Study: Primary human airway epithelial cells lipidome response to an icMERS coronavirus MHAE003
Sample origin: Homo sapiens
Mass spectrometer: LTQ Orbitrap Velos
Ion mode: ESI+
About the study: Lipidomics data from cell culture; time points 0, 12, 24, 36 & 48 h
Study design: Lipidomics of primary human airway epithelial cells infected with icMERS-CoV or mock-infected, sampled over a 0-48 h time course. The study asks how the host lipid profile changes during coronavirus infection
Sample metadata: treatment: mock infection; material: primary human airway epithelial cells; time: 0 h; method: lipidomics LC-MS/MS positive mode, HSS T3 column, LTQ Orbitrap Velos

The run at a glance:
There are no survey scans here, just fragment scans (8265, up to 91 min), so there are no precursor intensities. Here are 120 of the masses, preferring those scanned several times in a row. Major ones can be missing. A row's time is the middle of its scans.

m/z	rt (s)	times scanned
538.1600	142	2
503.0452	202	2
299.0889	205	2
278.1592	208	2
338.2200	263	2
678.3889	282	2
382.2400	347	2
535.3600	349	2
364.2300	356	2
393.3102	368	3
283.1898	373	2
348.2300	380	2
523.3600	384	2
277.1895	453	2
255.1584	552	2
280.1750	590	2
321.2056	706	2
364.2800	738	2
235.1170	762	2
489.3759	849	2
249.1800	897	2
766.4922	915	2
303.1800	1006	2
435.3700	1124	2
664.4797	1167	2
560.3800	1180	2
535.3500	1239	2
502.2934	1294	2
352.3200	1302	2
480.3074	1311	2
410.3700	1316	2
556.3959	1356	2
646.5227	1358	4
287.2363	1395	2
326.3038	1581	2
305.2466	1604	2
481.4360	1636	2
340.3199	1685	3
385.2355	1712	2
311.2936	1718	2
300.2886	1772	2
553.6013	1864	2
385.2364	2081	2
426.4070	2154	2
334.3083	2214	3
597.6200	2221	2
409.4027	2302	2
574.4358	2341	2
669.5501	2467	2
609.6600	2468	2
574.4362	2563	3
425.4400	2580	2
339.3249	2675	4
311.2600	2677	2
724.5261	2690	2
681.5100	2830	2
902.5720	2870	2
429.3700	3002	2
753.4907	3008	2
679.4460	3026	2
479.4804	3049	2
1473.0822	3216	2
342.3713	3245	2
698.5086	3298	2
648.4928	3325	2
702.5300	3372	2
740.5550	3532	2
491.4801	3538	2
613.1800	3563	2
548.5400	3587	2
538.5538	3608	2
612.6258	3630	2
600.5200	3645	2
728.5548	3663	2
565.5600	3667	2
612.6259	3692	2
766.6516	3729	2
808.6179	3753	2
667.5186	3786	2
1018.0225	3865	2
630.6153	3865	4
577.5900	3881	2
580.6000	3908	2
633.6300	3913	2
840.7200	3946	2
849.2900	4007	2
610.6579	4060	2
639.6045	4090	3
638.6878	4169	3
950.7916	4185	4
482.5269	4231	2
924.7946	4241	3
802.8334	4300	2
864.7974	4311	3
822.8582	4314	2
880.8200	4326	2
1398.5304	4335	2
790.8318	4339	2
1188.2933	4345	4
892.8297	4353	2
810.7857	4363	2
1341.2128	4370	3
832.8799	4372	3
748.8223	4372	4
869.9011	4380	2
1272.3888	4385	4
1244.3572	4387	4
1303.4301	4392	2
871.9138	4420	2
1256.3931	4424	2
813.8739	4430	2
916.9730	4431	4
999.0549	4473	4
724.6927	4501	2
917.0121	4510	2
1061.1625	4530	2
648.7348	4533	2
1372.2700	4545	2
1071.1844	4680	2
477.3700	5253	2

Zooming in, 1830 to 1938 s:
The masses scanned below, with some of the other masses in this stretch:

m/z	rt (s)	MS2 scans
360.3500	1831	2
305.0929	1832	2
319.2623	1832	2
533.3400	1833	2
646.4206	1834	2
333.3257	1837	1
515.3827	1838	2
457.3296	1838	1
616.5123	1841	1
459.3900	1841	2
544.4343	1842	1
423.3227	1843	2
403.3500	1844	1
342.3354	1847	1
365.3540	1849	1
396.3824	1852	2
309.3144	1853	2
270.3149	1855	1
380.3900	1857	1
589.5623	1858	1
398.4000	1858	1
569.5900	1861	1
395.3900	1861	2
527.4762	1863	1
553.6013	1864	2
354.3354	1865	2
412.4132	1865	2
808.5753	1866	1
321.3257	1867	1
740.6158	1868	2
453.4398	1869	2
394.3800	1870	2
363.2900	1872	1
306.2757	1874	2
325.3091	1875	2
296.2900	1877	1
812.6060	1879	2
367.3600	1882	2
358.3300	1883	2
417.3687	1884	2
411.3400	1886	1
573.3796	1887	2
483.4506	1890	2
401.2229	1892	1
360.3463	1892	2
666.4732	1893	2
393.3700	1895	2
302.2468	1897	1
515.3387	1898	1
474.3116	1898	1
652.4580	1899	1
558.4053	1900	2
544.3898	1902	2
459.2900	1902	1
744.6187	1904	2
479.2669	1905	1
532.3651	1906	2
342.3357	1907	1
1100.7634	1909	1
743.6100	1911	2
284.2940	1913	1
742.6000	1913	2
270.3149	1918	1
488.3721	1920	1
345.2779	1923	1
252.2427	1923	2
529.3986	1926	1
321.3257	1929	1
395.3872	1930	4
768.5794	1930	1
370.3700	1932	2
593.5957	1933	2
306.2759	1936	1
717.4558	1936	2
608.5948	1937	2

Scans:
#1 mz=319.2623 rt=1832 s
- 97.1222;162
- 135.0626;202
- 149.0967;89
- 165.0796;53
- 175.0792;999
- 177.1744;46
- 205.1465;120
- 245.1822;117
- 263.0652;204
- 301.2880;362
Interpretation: Ion formula C21H35O2+; adduct and structure open. This scan alone may not settle the call. Some main peaks are unassigned, so the spectrum may be mixed.

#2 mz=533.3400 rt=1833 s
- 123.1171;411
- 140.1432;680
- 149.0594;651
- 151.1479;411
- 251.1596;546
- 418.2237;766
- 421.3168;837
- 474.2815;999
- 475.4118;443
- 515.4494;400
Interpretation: Fragments with one fitting formula: 151.1479 C11H19+, 140.1432 C9H18N+, 123.1171 C9H15+.

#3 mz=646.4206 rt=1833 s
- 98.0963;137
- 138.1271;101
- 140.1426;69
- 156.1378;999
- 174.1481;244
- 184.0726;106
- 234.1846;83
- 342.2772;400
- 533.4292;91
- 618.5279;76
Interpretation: Fragments with one fitting formula: 140.1426 C9H18N+, 138.1271 C9H16N+, 98.0963 C6H12N+.

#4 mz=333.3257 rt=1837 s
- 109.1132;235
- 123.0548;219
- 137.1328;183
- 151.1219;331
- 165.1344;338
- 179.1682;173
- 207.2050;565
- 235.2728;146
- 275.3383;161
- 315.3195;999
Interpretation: Fragments with one fitting formula: 151.1219 C9H15N2+, 137.1328 C10H17+.

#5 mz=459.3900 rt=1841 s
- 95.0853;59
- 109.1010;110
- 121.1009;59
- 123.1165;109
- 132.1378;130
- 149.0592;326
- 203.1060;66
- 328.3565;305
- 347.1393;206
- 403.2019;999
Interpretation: Fragments with one fitting formula: 132.1378 C7H18NO+, 123.1165 C9H15+, 121.1009 C9H13+, 109.1010 C8H13+, 95.0853 C7H11+.

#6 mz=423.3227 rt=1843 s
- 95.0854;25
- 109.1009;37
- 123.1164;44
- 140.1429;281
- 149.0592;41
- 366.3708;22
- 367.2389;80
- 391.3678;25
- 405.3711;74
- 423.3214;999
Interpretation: Tentative composition C27H44NaO2+. Another ion of the same compound would help confirm this.

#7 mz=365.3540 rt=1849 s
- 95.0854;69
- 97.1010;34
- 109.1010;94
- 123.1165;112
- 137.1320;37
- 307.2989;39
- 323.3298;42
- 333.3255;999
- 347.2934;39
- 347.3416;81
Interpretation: Fragments with one fitting formula: 123.1165 C9H15+, 109.1010 C8H13+, 95.0854 C7H11+.

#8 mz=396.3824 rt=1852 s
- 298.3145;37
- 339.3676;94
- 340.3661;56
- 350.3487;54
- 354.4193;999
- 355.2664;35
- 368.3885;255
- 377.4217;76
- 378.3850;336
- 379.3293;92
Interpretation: Mass differences fit CO to 368.3885. Ion formula C25H50NO2+; adduct and structure open. This scan alone may not settle the call.

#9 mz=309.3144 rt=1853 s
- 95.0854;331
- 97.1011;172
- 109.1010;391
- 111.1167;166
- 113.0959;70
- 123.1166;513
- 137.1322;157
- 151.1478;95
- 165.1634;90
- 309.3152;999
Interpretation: Assigned product ions: 123.1166 C9H15+, 109.1010 C8H13+, 97.1011 C7H13+, 95.0854 C7H11+. Ion formula C21H41O+; adduct and structure open.

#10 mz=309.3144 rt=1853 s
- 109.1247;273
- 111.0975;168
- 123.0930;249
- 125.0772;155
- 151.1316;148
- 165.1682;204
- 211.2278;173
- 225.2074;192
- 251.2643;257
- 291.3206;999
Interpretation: Ion formula C21H41O+; adduct and structure open. This scan alone may not settle the call. Some main peaks are unassigned, so the spectrum may be mixed.

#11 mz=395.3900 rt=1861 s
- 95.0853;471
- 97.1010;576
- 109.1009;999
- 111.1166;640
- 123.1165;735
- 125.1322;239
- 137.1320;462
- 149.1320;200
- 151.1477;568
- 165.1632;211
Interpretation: Likely formula C26H50O2 ([M+H]+, ion C26H51O2+).

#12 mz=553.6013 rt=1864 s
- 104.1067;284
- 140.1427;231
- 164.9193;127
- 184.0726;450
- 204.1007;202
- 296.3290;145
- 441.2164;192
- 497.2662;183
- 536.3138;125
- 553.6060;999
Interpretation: Fragments with one fitting formula: 140.1427 C9H18N+, 104.1067 C5H14NO+. Commonly read as 104.1067 (choline), though other structures fit.

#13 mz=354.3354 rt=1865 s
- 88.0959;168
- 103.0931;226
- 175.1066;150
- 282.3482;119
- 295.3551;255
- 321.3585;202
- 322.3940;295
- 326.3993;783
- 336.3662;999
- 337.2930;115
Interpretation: Tentative composition C22H44NO2+. This scan alone may not settle the call. Some main peaks are unassigned, so the spectrum may be mixed.

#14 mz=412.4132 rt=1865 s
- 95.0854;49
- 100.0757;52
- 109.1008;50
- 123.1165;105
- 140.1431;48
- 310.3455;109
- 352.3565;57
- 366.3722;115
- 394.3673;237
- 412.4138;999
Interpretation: Mass differences fit C2H6O to 366.3722. Tentative composition C26H54NO2+. This scan alone may not settle the call.

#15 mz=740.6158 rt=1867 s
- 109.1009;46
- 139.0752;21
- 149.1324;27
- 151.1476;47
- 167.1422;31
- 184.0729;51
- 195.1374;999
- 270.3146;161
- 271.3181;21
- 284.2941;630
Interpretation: Ranked ion formulas (unconfirmed): C47H82NO5+ 0.57. The first would be C47H78O5 as [M+NH4]+.

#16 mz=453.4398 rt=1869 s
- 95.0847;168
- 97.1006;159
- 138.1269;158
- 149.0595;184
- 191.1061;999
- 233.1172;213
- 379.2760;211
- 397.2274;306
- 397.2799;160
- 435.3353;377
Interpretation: Tentative composition C28H57N2O2+. Another ion of the same compound would help confirm this.

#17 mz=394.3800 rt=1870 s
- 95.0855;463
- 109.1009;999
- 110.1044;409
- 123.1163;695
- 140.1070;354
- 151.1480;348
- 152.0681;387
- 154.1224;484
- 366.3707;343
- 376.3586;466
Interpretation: Fragments with one fitting formula: 151.1480 C11H19+, 140.1070 C8H14NO+, 123.1163 C9H15+, 109.1009 C8H13+, 95.0855 C7H11+.

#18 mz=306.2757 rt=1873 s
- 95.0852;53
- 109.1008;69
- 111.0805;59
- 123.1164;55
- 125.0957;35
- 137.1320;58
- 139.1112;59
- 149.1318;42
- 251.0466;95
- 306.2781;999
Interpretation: Assigned product ions: 139.1112 C9H15O+, 111.0805 C7H11O+, 109.1008 C8H13+. Tentative composition C20H36NO+.

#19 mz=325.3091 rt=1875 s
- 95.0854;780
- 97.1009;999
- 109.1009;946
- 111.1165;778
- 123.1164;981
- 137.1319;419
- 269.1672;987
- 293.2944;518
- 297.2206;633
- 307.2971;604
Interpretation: Likely formula C21H40O2 ([M+H]+, ion C21H41O2+).

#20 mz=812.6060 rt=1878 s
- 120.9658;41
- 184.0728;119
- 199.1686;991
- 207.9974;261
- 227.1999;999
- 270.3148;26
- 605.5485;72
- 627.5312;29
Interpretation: Fragment formulas: 227.1999 C14H27O2+, 199.1686 C12H23O2+. Likely CCCCCCCCCCCC(=O)OCCOCCOCCOCCOCCOCCOCCOCCOCCOCCOC(=O)CCCCCCCCC or a close isomer (C42H82O13, [M+NH4]+).

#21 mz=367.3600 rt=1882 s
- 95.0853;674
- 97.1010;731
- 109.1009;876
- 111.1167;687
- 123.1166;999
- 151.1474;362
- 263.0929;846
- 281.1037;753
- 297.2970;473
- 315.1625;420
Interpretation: Fragments with one fitting formula: 123.1166 C9H15+, 111.1167 C8H15+, 109.1009 C8H13+, 97.1010 C7H13+, 95.0853 C7H11+.

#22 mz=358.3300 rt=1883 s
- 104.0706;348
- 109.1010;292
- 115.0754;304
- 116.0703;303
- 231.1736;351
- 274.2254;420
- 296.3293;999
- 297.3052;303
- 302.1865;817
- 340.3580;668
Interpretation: Peaks explained: 296.3293 C20H42N+, 116.0703 C5H10NO2+, 115.0754 C6H11O2+, 109.1010 C8H13+, 104.0706 C4H10NO2+. Tentative composition C21H44NO3+.

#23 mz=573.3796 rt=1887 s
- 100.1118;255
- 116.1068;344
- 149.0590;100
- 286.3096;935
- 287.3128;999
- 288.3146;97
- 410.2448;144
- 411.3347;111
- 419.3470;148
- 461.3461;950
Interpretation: Fragments with one fitting formula: 100.1118 C6H14N+.

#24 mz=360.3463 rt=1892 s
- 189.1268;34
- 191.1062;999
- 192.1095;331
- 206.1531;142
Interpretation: Tentative composition C21H46NO3+. This scan alone may not settle the call.

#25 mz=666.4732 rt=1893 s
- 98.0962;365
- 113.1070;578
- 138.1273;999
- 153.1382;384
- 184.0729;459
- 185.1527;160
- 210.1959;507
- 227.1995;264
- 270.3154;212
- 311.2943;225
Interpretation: Fragments with one fitting formula: 153.1382 C9H17N2+, 138.1273 C9H16N+, 113.1070 C6H13N2+, 98.0962 C6H12N+.

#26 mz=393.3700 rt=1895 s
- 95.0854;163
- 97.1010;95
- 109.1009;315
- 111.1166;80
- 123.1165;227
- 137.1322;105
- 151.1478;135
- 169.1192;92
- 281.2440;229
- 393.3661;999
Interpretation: Fragments with one fitting formula: 151.1478 C11H19+, 137.1322 C10H17+, 123.1165 C9H15+, 109.1009 C8H13+, 95.0854 C7H11+.

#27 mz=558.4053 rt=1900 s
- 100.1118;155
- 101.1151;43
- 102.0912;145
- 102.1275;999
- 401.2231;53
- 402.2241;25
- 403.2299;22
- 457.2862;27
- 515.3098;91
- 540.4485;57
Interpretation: Fragments with one fitting formula: 102.1275 C6H16N+, 100.1118 C6H14N+.

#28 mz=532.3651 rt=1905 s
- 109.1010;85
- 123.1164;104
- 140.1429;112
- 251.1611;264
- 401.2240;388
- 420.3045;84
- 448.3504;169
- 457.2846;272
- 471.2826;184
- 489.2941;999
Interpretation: Fragments with one fitting formula: 140.1429 C9H18N+, 123.1164 C9H15+, 109.1010 C8H13+.

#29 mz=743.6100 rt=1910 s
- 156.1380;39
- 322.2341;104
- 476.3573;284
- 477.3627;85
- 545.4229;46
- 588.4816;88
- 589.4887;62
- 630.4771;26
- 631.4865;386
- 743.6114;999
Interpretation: Ranked ion formulas (unconfirmed): C42H83N2O8+ 0.25.

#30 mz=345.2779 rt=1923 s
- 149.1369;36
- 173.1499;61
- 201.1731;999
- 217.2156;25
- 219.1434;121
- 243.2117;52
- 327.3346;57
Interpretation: Ion formula C23H37O2+; adduct and structure open. This scan alone may not settle the call. Some main peaks are unassigned, so the spectrum may be mixed.

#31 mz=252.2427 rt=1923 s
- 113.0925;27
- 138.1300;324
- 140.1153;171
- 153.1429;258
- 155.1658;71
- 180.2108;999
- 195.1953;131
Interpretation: Tentative composition C15H30N3+. This scan alone may not settle the call. Some main peaks are unassigned, so the spectrum may be mixed.

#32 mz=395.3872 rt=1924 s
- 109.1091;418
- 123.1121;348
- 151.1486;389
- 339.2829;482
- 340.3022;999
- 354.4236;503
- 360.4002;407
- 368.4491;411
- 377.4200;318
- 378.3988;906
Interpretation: Tentative composition C26H51O2+. This scan alone may not settle the call. Some main peaks are unassigned, so the spectrum may be mixed.

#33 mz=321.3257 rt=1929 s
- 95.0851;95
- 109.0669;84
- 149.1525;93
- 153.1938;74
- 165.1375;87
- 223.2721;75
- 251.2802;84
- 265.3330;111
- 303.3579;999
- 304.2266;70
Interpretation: Fragments with one fitting formula: 165.1375 C10H17N2+, 95.0851 C7H11+.

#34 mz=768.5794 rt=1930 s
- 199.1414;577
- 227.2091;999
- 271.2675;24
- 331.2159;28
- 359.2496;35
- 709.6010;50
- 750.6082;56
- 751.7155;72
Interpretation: Tentative composition C40H82NO12+. This scan alone may not settle the call. Some main peaks are unassigned, so the spectrum may be mixed.

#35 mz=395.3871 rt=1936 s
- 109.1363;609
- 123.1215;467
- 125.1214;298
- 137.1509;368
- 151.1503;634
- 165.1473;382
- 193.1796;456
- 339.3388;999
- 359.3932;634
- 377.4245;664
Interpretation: Ion formula C26H51O2+; adduct and structure open. This scan alone may not settle the call. Some main peaks are unassigned, so the spectrum may be mixed.

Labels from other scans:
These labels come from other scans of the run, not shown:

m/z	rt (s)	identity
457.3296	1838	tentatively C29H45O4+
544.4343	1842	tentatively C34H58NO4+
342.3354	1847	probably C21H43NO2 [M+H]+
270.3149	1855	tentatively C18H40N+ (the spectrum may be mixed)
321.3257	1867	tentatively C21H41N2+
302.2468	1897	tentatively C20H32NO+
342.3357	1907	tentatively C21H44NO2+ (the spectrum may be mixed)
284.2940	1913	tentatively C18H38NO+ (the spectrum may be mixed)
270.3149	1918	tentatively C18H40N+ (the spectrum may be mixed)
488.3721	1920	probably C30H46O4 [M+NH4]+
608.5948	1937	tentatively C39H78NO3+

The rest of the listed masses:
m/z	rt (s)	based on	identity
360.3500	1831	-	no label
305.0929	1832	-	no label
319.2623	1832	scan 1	probably C21H35O2+ (the spectrum may be mixed)
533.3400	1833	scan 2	no label
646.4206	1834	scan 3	no label
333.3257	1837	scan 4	no label
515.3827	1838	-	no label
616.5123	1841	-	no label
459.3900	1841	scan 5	no label
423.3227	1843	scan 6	tentatively C27H44NaO2+
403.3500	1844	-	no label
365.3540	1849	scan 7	no label
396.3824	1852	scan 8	probably C25H50NO2+
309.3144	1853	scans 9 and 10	C21H41O+
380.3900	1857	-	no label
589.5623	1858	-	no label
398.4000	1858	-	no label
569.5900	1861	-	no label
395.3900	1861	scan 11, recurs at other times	probably C26H50O2 [M+H]+ (perhaps background, or a peak's tail)
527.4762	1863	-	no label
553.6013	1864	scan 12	no label
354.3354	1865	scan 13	tentatively C22H44NO2+ (the spectrum may be mixed)
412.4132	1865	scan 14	tentatively C26H54NO2+
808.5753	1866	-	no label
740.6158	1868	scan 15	no label
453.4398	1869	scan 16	tentatively C28H57N2O2+
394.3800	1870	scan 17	no label
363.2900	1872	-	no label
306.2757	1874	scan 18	tentatively C20H36NO+
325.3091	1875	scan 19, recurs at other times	probably C21H40O2 [M+H]+ (perhaps background, or a peak's tail)
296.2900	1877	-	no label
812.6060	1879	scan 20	likely CCCCCCCCCCCC(=O)OCCOCCOCCOCCOCCOCCOCCOCCOCCOCCOC(=O)CCCCCCCCC or an isomer, C42H82O13 [M+NH4]+, usually a lab contaminant
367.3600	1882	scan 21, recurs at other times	no label (perhaps background, or a peak's tail)
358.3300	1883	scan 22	tentatively C21H44NO3+
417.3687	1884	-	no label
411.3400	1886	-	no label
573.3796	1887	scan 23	no label
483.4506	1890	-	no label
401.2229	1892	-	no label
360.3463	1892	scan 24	tentatively C21H46NO3+
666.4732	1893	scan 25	no label
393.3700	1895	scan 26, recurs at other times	no label (perhaps background, or a peak's tail)
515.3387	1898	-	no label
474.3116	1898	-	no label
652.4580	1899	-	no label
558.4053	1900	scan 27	no label
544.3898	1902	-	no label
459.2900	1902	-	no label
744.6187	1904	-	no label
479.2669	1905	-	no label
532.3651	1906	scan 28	no label
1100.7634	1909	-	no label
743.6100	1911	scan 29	no label
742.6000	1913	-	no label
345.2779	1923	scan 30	probably C23H37O2+ (the spectrum may be mixed)
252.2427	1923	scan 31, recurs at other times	tentatively C15H30N3+ (the spectrum may be mixed) (perhaps background, or a peak's tail)
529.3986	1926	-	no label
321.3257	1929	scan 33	no label
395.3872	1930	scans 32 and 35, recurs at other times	tentatively C26H51O2+ (the spectrum may be mixed) (perhaps background, or a peak's tail)
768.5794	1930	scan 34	tentatively C40H82NO12+ (the spectrum may be mixed)
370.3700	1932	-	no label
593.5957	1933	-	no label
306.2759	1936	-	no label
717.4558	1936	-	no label